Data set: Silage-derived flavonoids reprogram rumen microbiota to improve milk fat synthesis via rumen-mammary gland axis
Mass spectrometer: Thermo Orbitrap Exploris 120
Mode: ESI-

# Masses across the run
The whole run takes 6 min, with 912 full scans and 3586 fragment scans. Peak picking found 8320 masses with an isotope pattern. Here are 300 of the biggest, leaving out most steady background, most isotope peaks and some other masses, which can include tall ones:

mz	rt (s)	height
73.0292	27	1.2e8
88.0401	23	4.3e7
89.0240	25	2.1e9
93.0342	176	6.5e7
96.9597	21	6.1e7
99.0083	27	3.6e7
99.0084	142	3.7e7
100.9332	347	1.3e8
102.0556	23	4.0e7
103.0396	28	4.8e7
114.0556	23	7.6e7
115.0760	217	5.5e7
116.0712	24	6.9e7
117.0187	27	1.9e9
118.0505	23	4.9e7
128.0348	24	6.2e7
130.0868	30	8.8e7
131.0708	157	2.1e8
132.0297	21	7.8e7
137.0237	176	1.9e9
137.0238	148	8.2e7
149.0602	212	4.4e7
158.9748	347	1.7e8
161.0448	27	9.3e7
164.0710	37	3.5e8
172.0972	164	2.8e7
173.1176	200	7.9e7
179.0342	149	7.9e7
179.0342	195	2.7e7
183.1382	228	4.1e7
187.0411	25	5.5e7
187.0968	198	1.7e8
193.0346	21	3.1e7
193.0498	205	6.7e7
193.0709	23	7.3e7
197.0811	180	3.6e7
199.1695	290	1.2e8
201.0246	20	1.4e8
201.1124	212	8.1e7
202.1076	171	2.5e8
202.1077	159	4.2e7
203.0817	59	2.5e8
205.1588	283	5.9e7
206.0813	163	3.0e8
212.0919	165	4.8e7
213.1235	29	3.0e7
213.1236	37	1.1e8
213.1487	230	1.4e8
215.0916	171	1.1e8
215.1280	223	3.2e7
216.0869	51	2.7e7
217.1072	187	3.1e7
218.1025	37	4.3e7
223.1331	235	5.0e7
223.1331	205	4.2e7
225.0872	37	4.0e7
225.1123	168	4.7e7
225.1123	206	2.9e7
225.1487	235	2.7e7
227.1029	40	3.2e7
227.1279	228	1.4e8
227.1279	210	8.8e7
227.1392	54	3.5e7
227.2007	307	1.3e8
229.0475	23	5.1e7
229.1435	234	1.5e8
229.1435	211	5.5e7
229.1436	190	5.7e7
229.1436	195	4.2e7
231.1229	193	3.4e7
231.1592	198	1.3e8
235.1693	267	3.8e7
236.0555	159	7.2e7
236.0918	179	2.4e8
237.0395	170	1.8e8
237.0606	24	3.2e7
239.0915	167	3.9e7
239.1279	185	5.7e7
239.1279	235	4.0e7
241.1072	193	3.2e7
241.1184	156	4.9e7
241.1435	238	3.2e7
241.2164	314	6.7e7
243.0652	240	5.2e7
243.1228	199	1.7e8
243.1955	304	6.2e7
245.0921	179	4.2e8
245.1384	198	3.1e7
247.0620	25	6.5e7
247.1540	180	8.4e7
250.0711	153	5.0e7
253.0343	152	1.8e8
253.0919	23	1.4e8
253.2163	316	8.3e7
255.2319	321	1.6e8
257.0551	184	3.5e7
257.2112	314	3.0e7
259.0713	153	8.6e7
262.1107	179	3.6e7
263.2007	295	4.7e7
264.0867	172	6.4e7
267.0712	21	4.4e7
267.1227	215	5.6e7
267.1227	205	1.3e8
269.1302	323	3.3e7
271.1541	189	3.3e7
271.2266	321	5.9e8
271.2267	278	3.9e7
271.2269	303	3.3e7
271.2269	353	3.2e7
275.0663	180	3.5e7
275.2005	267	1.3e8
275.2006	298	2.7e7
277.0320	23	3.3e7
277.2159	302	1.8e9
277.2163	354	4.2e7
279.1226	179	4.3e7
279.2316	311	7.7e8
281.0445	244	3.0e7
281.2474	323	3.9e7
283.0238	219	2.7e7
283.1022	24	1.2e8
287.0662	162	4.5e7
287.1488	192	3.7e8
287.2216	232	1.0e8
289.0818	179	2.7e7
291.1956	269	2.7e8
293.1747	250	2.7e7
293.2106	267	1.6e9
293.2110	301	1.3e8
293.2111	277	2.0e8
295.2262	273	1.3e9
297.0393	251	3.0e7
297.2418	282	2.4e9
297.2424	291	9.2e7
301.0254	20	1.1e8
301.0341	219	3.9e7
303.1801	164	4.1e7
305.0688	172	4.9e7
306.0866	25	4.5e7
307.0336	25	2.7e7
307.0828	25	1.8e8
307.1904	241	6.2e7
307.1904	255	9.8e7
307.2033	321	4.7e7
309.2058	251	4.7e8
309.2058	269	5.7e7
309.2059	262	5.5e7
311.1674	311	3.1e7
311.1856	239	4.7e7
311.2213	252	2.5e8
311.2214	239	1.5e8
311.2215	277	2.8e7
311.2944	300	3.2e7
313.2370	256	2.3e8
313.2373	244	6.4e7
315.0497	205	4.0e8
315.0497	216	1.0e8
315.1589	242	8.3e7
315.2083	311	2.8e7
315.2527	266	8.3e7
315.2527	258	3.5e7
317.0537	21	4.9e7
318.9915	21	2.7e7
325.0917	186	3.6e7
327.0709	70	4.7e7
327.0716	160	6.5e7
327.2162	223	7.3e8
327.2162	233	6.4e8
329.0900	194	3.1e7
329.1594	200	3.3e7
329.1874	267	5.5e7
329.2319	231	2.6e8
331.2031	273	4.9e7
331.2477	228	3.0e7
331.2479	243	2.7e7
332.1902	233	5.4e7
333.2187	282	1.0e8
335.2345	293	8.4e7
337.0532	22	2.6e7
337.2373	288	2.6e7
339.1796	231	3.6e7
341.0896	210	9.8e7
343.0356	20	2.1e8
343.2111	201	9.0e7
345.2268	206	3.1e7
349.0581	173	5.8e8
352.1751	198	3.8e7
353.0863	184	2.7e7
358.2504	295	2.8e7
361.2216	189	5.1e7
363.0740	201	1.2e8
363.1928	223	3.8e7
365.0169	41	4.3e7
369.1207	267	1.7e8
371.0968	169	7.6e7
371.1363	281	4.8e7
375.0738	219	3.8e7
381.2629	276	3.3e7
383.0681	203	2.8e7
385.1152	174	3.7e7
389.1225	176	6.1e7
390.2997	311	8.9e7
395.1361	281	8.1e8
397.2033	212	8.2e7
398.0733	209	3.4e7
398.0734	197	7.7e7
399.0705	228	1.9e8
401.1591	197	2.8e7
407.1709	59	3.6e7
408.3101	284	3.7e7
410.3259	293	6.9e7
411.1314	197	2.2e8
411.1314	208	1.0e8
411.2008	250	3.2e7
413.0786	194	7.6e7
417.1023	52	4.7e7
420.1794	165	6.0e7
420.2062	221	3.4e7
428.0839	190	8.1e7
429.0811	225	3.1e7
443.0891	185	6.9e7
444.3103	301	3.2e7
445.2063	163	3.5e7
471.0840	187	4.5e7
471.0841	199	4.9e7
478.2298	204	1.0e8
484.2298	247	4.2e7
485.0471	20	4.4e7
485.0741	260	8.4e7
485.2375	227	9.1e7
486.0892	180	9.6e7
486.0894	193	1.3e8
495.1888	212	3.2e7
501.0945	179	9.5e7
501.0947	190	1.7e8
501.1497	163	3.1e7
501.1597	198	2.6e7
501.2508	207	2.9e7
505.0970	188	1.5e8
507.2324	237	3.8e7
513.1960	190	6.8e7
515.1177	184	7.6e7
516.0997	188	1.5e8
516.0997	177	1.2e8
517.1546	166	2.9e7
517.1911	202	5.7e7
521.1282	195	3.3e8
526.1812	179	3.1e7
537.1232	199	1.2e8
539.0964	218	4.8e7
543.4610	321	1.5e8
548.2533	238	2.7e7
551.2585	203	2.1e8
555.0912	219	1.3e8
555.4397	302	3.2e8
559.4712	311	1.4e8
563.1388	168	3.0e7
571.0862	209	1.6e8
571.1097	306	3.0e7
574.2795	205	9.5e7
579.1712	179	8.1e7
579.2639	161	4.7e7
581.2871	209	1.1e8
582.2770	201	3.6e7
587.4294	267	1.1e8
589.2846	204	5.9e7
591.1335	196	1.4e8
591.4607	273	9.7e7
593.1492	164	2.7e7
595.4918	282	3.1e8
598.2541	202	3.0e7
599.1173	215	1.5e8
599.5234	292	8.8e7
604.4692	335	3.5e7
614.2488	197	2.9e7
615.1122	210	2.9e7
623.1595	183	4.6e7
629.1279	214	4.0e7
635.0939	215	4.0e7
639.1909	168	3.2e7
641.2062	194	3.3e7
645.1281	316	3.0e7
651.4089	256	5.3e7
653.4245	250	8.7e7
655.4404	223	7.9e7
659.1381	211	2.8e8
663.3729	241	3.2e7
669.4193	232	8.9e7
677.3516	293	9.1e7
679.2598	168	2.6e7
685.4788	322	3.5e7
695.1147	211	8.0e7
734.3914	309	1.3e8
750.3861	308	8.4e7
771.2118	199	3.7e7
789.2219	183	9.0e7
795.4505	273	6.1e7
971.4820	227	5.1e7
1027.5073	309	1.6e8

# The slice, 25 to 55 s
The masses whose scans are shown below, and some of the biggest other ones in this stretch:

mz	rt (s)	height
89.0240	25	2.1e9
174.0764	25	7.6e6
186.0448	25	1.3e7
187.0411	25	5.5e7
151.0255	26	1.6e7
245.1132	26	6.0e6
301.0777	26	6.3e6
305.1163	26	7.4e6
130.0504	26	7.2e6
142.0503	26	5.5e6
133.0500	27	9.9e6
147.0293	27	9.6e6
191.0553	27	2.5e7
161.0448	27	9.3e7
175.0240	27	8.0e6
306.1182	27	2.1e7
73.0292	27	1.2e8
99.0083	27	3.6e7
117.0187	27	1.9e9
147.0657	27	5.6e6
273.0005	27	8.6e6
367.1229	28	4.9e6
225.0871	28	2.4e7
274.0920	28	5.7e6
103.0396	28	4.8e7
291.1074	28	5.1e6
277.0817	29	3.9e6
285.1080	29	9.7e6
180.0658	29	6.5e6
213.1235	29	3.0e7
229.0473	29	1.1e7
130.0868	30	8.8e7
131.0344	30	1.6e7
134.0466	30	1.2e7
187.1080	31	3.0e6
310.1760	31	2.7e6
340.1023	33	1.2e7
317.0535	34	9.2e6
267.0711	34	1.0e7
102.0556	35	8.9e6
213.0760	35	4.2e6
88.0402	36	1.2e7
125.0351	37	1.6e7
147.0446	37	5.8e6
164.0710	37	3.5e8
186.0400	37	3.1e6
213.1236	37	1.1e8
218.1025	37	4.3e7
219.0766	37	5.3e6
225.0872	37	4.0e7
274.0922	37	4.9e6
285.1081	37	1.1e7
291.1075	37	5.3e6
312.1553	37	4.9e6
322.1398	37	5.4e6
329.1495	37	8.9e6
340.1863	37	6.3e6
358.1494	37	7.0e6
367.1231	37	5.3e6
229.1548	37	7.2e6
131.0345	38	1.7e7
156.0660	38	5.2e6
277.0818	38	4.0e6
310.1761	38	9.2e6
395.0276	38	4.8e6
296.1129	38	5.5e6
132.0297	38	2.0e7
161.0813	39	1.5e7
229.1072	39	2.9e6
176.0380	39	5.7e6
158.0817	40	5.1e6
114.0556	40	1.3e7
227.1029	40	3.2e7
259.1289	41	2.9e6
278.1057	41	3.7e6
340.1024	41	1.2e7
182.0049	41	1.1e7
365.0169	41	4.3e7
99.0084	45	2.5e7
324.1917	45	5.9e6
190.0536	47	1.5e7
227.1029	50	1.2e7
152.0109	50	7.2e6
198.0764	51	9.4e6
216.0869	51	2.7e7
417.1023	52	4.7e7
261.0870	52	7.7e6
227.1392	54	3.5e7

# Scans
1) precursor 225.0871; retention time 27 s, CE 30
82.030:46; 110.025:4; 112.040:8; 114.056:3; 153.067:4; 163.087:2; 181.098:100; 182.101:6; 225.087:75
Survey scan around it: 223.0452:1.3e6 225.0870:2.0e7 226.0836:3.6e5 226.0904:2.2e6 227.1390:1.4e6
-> Likely PyroGlu-Pro, O=C1CCC(C(=O)N2CCCC2C(=O)O)N1 or a close isomer (C10H14N2O4, [M-H]-). Estimated probability 0.85. Class: Carboxylic acids and derivatives.
Peak formulas, by exact mass:
m/z 82.030 C4H4NO-
m/z 112.040 C5H6NO2-
m/z 181.098 C9H13N2O2- loss of CO2
m/z 225.087 precursor

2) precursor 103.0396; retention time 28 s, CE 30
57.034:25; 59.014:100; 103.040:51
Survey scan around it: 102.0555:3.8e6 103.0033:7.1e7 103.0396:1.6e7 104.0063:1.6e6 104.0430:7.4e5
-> Ion formula C4H7O3-; adduct and structure open. Estimated probability 1.00.
Peak formulas, by exact mass:
m/z 57.034 C3H5O- loss of CH2O2
m/z 59.014 C2H3O2- loss of C2H4O
m/z 103.040 precursor

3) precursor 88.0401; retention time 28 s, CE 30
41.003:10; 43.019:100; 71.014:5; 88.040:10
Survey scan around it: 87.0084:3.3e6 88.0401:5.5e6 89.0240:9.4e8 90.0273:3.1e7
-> [M-H]- of C3H7NO2, probably Lactamide, CC(O)C(N)=O. Estimated probability 0.76.
Structure candidates for C3H7NO2 [M-H]-, most likely first:
Lactamide, CC(O)C(N)=O 76%
Alanine, CC(N)C(=O)O 4%
something else 20%
Peak formulas, by exact mass:
m/z 41.003 C2HO- loss of CH5NO
m/z 43.019 C2H3O- loss of CH3NO
m/z 71.014 C3H3O2- loss of NH3
m/z 88.040 precursor

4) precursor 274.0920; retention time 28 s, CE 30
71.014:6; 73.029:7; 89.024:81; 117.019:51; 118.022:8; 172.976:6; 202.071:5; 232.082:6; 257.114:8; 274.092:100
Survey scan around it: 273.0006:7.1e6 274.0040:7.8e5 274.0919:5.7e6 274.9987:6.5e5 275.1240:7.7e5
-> Ion C11H16NO7-, likely [M-H]- of C11H17NO7; structure open. Estimated probability 0.93.
Structure candidates for C11H17NO7 [M-H]-, most likely first:
CC(O)=NC1C2OCC(O2)C(O)C1OC(C)C(=O)O 26%
C=CC(=O)N(C(C)=O)C1C(O)OC(CO)C(O)C1O 4%
something else 70%
Peak formulas, by exact mass:
m/z 71.014 C3H3O2-
m/z 73.029 C3H5O2-
m/z 89.024 C3H5O3-
m/z 117.019 C4H5O4-
m/z 202.071 C8H12NO5- loss of C3H4O2
m/z 232.082 C9H14NO6- loss of C2H2O
m/z 274.092 precursor

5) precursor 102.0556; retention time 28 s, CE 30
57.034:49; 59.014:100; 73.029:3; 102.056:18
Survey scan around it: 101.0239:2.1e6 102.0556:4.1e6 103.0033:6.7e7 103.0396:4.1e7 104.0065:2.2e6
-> Tentatively gamma-Aminobutyric acid, NCCCC(=O)O (C4H9NO2, [M-H]-). Estimated probability 0.57.
Structure candidates for C4H9NO2 [M-H]-, most likely first:
gamma-Aminobutyric acid, NCCCC(=O)O 57%
something else 43%
Peak formulas, by exact mass:
m/z 57.034 C3H5O- loss of CH3NO
m/z 59.014 C2H3O2- loss of C2H5N
m/z 102.056 precursor

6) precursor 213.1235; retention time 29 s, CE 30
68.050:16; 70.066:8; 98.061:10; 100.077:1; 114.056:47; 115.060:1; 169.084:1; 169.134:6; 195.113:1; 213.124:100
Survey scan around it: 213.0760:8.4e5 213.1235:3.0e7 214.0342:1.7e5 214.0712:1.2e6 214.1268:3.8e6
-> Ion formula C10H17N2O3-; adduct and structure open. Estimated probability 1.00. Class: Carboxylic acids and derivatives.
Peak formulas, by exact mass:
m/z 68.050 C4H6N-
m/z 70.066 C4H8N-
m/z 98.061 C5H8NO-
m/z 114.056 C5H8NO2- loss of C5H9NO
m/z 169.134 C9H17N2O- loss of CO2
m/z 213.124 precursor

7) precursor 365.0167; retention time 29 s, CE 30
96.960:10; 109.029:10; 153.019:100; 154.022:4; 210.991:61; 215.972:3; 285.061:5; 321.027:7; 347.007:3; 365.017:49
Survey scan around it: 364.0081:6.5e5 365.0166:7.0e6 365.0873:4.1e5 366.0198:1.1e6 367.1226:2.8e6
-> Ion formula C12H13O11S-; adduct and structure open. Estimated probability 1.00.
Peak formulas, by exact mass:
m/z 96.960 HO4S-
m/z 109.029 C6H5O2-
m/z 153.019 C7H5O4-
m/z 210.991 C5H7O7S-
m/z 285.061 C12H13O8- loss of SO3
m/z 321.027 C11H13O9S- loss of CO2
m/z 365.017 precursor

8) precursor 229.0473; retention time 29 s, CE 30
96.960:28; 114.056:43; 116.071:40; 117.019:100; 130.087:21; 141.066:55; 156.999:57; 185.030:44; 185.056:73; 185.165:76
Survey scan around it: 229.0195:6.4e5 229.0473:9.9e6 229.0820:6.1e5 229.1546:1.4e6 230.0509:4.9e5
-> Ion formula probably C7H14ClO6-. This ion alone may not settle the call.

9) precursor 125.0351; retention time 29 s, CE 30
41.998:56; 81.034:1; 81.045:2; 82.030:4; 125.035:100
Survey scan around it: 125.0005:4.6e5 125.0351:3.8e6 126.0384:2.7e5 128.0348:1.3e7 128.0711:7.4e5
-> Ion C5H5N2O2-, likely [M-H]- of C5H6N2O2; structure open. Estimated probability 0.98.
Structure candidates for C5H6N2O2 [M-H]-, most likely first:
Thymine, Cc1cnc(O)nc1O 30%
6-methyl-1H-pyrimidine-2,4-dione, Cc1cc(=O)[nH]c(=O)[nH]1 12%
4-ethenyl-5-hydroxy-1,3-dihydroimidazol-2-one, C=Cc1[nH]c(=O)[nH]c1O 7%
something else 51%
Peak formulas, by exact mass:
m/z 41.998 CNO- loss of C4H5NO
m/z 82.030 C4H4NO- loss of HNCO
m/z 125.035 precursor

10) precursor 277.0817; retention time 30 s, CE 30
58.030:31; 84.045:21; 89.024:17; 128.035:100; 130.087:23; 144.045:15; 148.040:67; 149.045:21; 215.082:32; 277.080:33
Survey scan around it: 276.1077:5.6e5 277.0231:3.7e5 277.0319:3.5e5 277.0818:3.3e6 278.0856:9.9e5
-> Ion C13H13N2O5-, likely [M-H]- of C13H14N2O5; structure open. Estimated probability 0.85.
Peak formulas, by exact mass:
m/z 58.030 C2H4NO-
m/z 84.045 C4H6NO-
m/z 89.024 C3H5O3-
m/z 128.035 C5H6NO3-
m/z 144.045 C9H6NO-
m/z 148.040 C8H6NO2-
m/z 215.082 C12H11N2O2- loss of CH2O3
m/z 277.080 precursor

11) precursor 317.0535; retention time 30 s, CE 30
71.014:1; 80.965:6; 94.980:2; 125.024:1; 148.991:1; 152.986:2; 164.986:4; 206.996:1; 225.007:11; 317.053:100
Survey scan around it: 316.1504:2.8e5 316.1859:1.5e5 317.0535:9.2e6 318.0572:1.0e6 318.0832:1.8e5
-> Ion formula C9H17O10S-; adduct and structure open. Estimated probability 0.99.
Peak formulas, by exact mass:
m/z 71.014 C3H3O2-
m/z 80.965 HO3S-
m/z 94.980 CH3O3S-
m/z 125.024 C6H5O3-
m/z 148.991 C4H5O4S-
m/z 152.986 C3H5O5S-
m/z 164.986 C4H5O5S-
m/z 206.996 C6H7O6S-
m/z 225.007 C6H9O7S- loss of C3H8O3
m/z 317.053 precursor

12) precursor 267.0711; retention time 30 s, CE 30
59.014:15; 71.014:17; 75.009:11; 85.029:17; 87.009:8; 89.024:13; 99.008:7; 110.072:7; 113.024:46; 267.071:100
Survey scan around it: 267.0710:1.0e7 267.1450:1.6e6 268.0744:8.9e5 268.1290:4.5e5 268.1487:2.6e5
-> Ion formula C9H15O9-; adduct and structure open. Estimated probability 1.00.
Peak formulas, by exact mass:
m/z 59.014 C2H3O2-
m/z 71.014 C3H3O2-
m/z 75.009 C2H3O3-
m/z 85.029 C4H5O2-
m/z 87.009 C3H3O3-
m/z 89.024 C3H5O3-
m/z 99.008 C4H3O3-
m/z 113.024 C5H5O3-
m/z 267.071 precursor

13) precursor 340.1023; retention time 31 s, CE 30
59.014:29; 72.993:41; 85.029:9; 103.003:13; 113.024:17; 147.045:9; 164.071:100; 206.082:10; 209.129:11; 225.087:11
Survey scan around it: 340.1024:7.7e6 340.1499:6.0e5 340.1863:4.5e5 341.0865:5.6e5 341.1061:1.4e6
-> Ion C15H18NO8-, likely [M-H]- of C15H19NO8; structure open. Estimated probability 0.98.
Structure candidates for C15H19NO8 [M-H]-, most likely first:
O=C(O)C(Cc1ccccc1)NCC(=O)C(O)C(O)C(O)C(=O)O 10%
something else 90%
Peak formulas, by exact mass:
m/z 59.014 C2H3O2-
m/z 72.993 C2HO3-
m/z 85.029 C4H5O2-
m/z 103.003 C3H3O4-
m/z 113.024 C5H5O3-
m/z 147.045 C9H7O2-
m/z 164.071 C9H10NO2-
m/z 206.082 C11H12NO3-

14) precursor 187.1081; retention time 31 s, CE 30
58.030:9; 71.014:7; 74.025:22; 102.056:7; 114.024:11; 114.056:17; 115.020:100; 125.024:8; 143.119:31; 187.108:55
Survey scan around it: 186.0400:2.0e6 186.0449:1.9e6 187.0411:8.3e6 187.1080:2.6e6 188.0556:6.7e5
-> Ion C8H15N2O3-, likely [M-H]- of C8H16N2O3; structure open. The spectrum may be mixed.

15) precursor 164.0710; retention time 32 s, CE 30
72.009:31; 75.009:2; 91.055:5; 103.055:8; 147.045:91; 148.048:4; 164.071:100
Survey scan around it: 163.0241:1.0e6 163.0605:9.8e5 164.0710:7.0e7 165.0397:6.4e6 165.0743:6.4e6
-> Ion formula C9H10NO2-; adduct and structure open. Estimated probability 1.00. Class: Carboxylic acids and derivatives.
Peak formulas, by exact mass:
m/z 72.009 C2H2NO2- loss of C7H8
m/z 91.055 C7H7- loss of C2H3NO2
m/z 103.055 C8H7- loss of CH3NO2
m/z 147.045 C9H7O2- loss of NH3
m/z 164.071 precursor

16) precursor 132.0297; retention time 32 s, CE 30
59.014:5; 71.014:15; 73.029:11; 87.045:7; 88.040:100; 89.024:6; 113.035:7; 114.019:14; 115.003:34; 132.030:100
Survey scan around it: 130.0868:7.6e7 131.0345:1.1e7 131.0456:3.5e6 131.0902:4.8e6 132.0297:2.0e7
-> Ion formula C4H6NO4-; adduct and structure open. Estimated probability 1.00.
Peak formulas, by exact mass:
m/z 59.014 C2H3O2- loss of C2H3NO2
m/z 71.014 C3H3O2- loss of CH3NO2
m/z 73.029 C3H5O2- loss of CHNO2
m/z 88.040 C3H6NO2- loss of CO2
m/z 89.024 C3H5O3- loss of HNCO
m/z 114.019 C4H4NO3- loss of H2O
m/z 115.003 C4H3O4- loss of NH3
m/z 132.030 precursor

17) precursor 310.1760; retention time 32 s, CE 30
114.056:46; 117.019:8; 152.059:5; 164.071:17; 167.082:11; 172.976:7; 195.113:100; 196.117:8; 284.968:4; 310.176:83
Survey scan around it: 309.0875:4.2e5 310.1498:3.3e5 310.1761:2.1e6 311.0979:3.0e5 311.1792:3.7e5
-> [M-H]- of C15H25N3O4. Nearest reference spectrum Val-pro-pro, CC(C)C(N)C(=O)N1CCCC1C(=O)N1CCCC1C(=O)O; the fit is partial, so an isomer is as likely. Class: Polypeptides.
Peak formulas, by exact mass:
m/z 114.056 C5H8NO2-
m/z 167.082 C8H11N2O2-
m/z 195.113 C10H15N2O2-
m/z 310.176 precursor

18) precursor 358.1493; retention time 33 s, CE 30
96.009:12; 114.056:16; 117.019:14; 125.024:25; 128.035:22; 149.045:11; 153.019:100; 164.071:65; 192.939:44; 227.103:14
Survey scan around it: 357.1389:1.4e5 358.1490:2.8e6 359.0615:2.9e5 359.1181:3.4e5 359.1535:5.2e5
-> Fragments with one fitting formula: 149.045 C5H9O5-, 128.035 C5H6NO3-, 125.024 C6H5O3-, 117.019 C4H5O4-, 114.056 C5H8NO2-, 96.009 C4H2NO2-. No formula scored well. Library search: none.

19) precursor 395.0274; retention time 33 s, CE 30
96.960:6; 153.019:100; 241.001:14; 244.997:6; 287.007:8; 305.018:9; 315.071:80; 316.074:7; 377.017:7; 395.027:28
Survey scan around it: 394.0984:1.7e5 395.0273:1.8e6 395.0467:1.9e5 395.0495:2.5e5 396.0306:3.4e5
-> Ion C13H15O12S-, likely [M-H]- of C13H16O12S; structure open. Estimated probability 0.97.
Peak formulas, by exact mass:
m/z 96.960 HO4S-
m/z 153.019 C7H5O4-
m/z 241.001 C6H9O8S-
m/z 244.997 C5H9O9S-
m/z 287.007 C7H11O10S-
m/z 315.071 C13H15O9- loss of SO3
m/z 377.017 C13H13O11S- loss of H2O
m/z 395.027 precursor

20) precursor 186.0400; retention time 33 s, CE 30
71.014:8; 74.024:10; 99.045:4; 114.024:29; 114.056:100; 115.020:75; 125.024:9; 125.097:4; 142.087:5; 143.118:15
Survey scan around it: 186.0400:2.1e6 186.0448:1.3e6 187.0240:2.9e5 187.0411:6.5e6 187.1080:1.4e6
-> Fragments with one fitting formula: 125.024 C6H5O3-, 114.056 C5H8NO2-, 74.024 C2H4NO2-, 71.014 C3H3O2-. No formula scored well. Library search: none.

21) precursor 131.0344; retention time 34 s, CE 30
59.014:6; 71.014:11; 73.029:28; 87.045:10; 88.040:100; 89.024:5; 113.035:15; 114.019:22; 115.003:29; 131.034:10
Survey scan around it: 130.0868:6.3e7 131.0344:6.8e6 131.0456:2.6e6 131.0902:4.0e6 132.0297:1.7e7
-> Ion formula C5H7O4-; adduct and structure open. The spectrum may be mixed.

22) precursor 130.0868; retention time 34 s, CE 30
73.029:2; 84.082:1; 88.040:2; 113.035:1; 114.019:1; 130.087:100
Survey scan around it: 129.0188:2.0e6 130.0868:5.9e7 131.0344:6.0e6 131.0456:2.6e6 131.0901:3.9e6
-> Ion formula C6H12NO2-; adduct and structure open. Estimated probability 0.99.
Peak formulas, by exact mass:
m/z 73.029 C3H5O2- loss of C3H7N
m/z 84.082 C5H10N- loss of CH2O2
m/z 88.040 C3H6NO2- loss of C3H6
m/z 130.087 precursor

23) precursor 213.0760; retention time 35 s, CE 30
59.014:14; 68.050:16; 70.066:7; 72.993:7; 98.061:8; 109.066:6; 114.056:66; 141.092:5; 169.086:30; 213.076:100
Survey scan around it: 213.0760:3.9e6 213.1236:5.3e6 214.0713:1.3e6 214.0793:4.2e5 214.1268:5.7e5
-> Ion C10H13O5-, likely [M-H]- of C10H14O5; structure open. The spectrum may be mixed.

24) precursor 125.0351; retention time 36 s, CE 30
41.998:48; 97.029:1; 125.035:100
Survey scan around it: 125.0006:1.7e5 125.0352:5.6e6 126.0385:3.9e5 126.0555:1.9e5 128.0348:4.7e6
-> Ion C5H5N2O2-, likely [M-H]- of C5H6N2O2; structure open. Estimated probability 0.98.
Structure candidates for C5H6N2O2 [M-H]-, most likely first:
Thymine, Cc1cnc(O)nc1O 30%
6-methyl-1H-pyrimidine-2,4-dione, Cc1cc(=O)[nH]c(=O)[nH]1 12%
4-ethenyl-5-hydroxy-1,3-dihydroimidazol-2-one, C=Cc1[nH]c(=O)[nH]c1O 7%
something else 51%
Peak formulas, by exact mass:
m/z 41.998 CNO- loss of C4H5NO
m/z 125.035 precursor

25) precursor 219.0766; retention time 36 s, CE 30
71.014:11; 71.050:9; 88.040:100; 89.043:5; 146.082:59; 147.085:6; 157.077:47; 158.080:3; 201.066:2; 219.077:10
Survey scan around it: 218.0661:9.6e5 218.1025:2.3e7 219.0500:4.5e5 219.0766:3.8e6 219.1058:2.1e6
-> Ion formula probably C11H11N2O3-. The call may need more than this one scan. Estimated probability 0.82.
Structure candidates for C11H12N2O3 [M-H]-, most likely first:
Oxindolylalanine, NC(CC1C(=O)Nc2ccccc21)C(=O)O 13%
O=C(O)C1CC2(O)c3ccccc3NC2N1 9%
O=C(O)C1CNC2Nc3ccccc3C21O 3%
2-amino-3-(3-hydroxyindol-3-yl)propanoic acid, NC(CC1(O)C=Nc2ccccc21)C(=O)O 3%
something else 72%
Peak formulas, by exact mass:
m/z 71.014 C3H3O2-
m/z 71.050 C4H7O-
m/z 88.040 C3H6NO2-
m/z 157.077 C10H9N2- loss of CH2O3
m/z 219.077 precursor

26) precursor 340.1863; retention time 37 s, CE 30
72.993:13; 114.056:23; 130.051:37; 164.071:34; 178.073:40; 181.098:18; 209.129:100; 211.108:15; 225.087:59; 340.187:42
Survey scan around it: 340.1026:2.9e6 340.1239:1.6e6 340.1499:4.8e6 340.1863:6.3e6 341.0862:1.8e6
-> Fragments with one fitting formula: 130.051 C5H8NO3-, 114.056 C5H8NO2-, 72.993 C2HO3-. No formula scored well. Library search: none. The spectrum may be mixed.

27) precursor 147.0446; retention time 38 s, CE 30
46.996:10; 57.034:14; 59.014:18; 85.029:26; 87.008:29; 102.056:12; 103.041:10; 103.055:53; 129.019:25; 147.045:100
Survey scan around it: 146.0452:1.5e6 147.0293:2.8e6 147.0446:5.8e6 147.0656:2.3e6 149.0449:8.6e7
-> Appears at about the same time as scan 15, which has this ion among its fragments, so it may be a piece formed before the scan. Going by this scan only: Ion formula C9H7O2-; adduct and structure open.

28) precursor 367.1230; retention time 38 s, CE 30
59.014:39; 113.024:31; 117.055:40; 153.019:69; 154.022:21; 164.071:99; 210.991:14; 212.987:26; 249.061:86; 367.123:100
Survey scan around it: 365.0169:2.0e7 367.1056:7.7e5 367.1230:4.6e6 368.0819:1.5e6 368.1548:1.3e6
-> Ion formula probably C14H23O11-. Estimated probability 0.59.
Peak formulas, by exact mass:
m/z 59.014 C2H3O2-
m/z 113.024 C5H5O3-
m/z 117.055 C5H9O3-
m/z 153.019 C7H5O4-
m/z 249.061 C9H13O8-
m/z 367.123 precursor

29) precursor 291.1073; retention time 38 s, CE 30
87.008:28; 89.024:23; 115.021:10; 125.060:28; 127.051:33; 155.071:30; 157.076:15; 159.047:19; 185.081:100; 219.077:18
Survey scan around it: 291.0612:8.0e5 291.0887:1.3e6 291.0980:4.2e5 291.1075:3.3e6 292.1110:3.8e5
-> Fragments with one fitting formula: 157.076 C10H9N2-, 155.071 C8H11O3-, 127.051 C5H7N2O2-, 125.060 C7H9O2-, 89.024 C3H5O3-, 87.008 C3H3O3-. Commonly read as 89.024 (lactate), though other structures fit. No formula scored well. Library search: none.

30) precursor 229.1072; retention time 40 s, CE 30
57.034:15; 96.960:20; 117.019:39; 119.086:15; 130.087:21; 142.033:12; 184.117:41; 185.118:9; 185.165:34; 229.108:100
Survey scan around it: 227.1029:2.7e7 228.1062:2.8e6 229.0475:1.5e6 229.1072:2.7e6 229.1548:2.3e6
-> Ion formula probably C11H17O5-. The spectrum may be mixed.

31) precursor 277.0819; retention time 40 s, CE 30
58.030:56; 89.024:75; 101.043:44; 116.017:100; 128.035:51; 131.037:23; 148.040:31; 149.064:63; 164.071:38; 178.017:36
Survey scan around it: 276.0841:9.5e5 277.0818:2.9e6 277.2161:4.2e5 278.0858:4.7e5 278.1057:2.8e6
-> Ion C13H13N2O5-, likely [M-H]- of C13H14N2O5; structure open. A better scan would help confirm this. Estimated probability 0.79.
Peak formulas, by exact mass:
m/z 58.030 C2H4NO-
m/z 89.024 C3H5O3-
m/z 128.035 C5H6NO3-
m/z 131.037 C8H5NO-•
m/z 148.040 C8H6NO2-
m/z 164.071 C9H10NO2-

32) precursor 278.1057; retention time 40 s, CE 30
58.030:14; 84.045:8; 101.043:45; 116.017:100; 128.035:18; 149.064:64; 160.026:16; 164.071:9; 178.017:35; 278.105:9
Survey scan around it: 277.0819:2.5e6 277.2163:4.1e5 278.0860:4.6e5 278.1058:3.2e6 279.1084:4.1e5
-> Ion C11H20NO5S-, likely [M-H]- of C11H21NO5S; structure open. Estimated probability 0.78. Class: Carboxylic acids and derivatives.
Peak formulas, by exact mass:
m/z 58.030 C2H4NO-
m/z 84.045 C4H6NO-
m/z 101.043 C5H9S-
m/z 116.017 C4H6NOS-
m/z 128.035 C5H6NO3-
m/z 149.064 C6H13O2S-
m/z 164.071 C9H10NO2-
m/z 178.017 C5H8NO4S-
m/z 278.105 precursor

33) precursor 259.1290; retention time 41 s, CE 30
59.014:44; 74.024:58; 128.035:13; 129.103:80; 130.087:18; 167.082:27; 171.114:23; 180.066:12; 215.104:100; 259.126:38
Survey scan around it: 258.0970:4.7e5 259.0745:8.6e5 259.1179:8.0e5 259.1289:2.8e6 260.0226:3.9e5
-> Ion formula C11H19N2O5-; adduct and structure open. Estimated probability 1.00. Class: Carboxylic acids and derivatives.
Peak formulas, by exact mass:
m/z 59.014 C2H3O2-
m/z 74.024 C2H4NO2-
m/z 128.035 C5H6NO3-
m/z 129.103 C6H13N2O-
m/z 130.087 C6H12NO2-
m/z 167.082 C8H11N2O2- loss of C3H8O3
m/z 171.114 C8H15N2O2- loss of C3H4O3
m/z 180.066 C9H10NO3-

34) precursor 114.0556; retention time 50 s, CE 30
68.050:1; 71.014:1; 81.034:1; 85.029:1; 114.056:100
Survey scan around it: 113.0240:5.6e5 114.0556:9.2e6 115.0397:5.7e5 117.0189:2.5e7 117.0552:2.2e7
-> Ion formula C5H8NO2-; adduct and structure open. Possibly formed in the source. Estimated probability 1.00.
Peak formulas, by exact mass:
m/z 68.050 C4H6N- loss of CH2O2
m/z 71.014 C3H3O2- loss of C2H5N
m/z 85.029 C4H5O2- loss of CH3N
m/z 114.056 precursor

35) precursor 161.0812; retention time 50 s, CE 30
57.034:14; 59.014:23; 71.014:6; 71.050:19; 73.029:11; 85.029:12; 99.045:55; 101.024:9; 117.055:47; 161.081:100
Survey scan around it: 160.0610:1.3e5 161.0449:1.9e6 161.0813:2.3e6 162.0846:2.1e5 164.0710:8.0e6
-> Ion formula C7H13O4-; adduct and structure open. Estimated probability 0.98.
Peak formulas, by exact mass:
m/z 57.034 C3H5O-
m/z 59.014 C2H3O2-
m/z 71.014 C3H3O2- loss of C4H10O2
m/z 71.050 C4H7O- loss of C3H6O3
m/z 73.029 C3H5O2- loss of C4H8O2
m/z 85.029 C4H5O2- loss of C3H8O2
m/z 99.045 C5H7O2- loss of C2H6O2
m/z 101.024 C4H5O3- loss of C3H8O
m/z 117.055 C5H9O3- loss of C2H4O
m/z 161.081 precursor

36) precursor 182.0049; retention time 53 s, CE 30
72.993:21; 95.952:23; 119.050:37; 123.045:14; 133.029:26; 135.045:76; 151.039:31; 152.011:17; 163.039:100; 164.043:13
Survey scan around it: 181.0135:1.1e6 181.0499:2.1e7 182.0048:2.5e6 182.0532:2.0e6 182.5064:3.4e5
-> Fragments with one fitting formula: 72.993 C2HO3-. No formula scored well. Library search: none. The spectrum may be mixed.

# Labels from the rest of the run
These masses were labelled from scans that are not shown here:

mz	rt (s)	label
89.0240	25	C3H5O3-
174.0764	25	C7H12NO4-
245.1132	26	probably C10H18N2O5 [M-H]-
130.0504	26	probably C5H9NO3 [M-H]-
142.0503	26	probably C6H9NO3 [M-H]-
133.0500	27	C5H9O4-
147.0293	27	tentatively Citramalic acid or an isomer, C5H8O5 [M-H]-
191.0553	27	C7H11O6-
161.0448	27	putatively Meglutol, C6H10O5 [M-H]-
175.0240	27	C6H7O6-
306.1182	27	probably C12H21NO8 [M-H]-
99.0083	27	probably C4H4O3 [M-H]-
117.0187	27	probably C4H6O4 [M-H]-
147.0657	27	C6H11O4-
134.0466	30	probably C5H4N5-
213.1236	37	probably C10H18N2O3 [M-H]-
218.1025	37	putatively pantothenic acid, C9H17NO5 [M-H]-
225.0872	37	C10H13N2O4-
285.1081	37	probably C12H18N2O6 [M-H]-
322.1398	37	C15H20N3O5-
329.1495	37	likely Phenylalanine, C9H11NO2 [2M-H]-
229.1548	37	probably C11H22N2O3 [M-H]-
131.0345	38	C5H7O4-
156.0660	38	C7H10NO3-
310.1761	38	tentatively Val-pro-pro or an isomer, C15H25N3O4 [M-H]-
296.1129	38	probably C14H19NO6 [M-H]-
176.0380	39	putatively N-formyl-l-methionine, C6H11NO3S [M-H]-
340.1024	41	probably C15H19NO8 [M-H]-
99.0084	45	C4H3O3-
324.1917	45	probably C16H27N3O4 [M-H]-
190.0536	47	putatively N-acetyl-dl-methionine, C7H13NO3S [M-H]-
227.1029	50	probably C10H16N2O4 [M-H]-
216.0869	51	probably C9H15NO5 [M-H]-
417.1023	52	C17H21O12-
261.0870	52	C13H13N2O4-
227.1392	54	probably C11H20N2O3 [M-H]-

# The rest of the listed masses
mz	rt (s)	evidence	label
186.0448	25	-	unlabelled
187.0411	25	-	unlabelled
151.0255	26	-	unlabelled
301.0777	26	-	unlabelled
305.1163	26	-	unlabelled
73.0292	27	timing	probably an in-source fragment of the molecule that gives 130.0868 (C6H12NO2-)
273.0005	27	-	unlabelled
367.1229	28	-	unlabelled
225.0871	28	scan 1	likely PyroGlu-Pro or an isomer, C10H14N2O4 [M-H]-
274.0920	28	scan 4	probably C11H17NO7 [M-H]-
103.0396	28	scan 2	C4H7O3-
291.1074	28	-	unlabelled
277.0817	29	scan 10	probably C13H14N2O5 [M-H]-
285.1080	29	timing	probably [M+CH3COO]- of the molecule that gives 225.0871 (likely PyroGlu-Pro or an isomer)
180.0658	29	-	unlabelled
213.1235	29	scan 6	C10H17N2O3-
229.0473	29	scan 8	tentatively C7H14ClO6-
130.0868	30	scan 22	C6H12NO2-
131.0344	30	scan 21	probably C5H7O4- (the spectrum may be mixed)
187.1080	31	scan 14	probably C8H16N2O3 [M-H]- (the spectrum may be mixed)
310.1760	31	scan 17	tentatively Val-pro-pro or an isomer, C15H25N3O4 [M-H]-
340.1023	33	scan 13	probably C15H19NO8 [M-H]-
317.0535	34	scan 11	C9H17O10S-
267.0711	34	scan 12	C9H15O9-
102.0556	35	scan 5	tentatively gamma-Aminobutyric acid, C4H9NO2 [M-H]-
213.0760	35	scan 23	probably C10H14O5 [M-H]- (the spectrum may be mixed)
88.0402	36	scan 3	likely Lactamide, C3H7NO2 [M-H]-
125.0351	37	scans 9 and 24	probably C5H6N2O2 [M-H]-
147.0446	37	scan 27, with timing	C9H7O2-, probably an in-source fragment of the molecule that gives 164.0710 (C9H10NO2-)
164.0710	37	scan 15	C9H10NO2-
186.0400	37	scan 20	unlabelled
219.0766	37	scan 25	tentatively C11H11N2O3-
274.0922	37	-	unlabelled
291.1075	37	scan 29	unlabelled
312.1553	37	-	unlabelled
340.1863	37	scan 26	unlabelled
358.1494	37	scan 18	unlabelled
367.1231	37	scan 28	tentatively C14H23O11-
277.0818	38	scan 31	probably C13H14N2O5 [M-H]-
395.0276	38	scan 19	probably C13H16O12S [M-H]-
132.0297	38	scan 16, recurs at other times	C4H6NO4- (perhaps background, or a peak's tail)
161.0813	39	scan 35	C7H13O4-
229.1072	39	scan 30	tentatively C11H17O5- (the spectrum may be mixed)
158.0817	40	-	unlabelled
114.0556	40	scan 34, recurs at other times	C5H8NO2- (perhaps background, or a peak's tail)
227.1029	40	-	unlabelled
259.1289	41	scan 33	C11H19N2O5-
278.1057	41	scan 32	probably C11H21NO5S [M-H]-
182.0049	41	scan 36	unlabelled
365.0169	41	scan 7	C12H13O11S-
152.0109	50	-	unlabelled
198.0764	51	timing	probably [M-H-H2O]- of the molecule that gives 216.0869 (C9H15NO5)

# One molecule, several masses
- At 28 s, 2 masses probably come from one molecule, likely PyroGlu-Pro or an isomer (C10H14N2O4): 225.0871 [M-H]- and 285.1080 [M+CH3COO]-.
- At 51 s, 2 masses probably come from one molecule, C9H15NO5: 216.0869 [M-H]- and 198.0764 [M-H-H2O]-.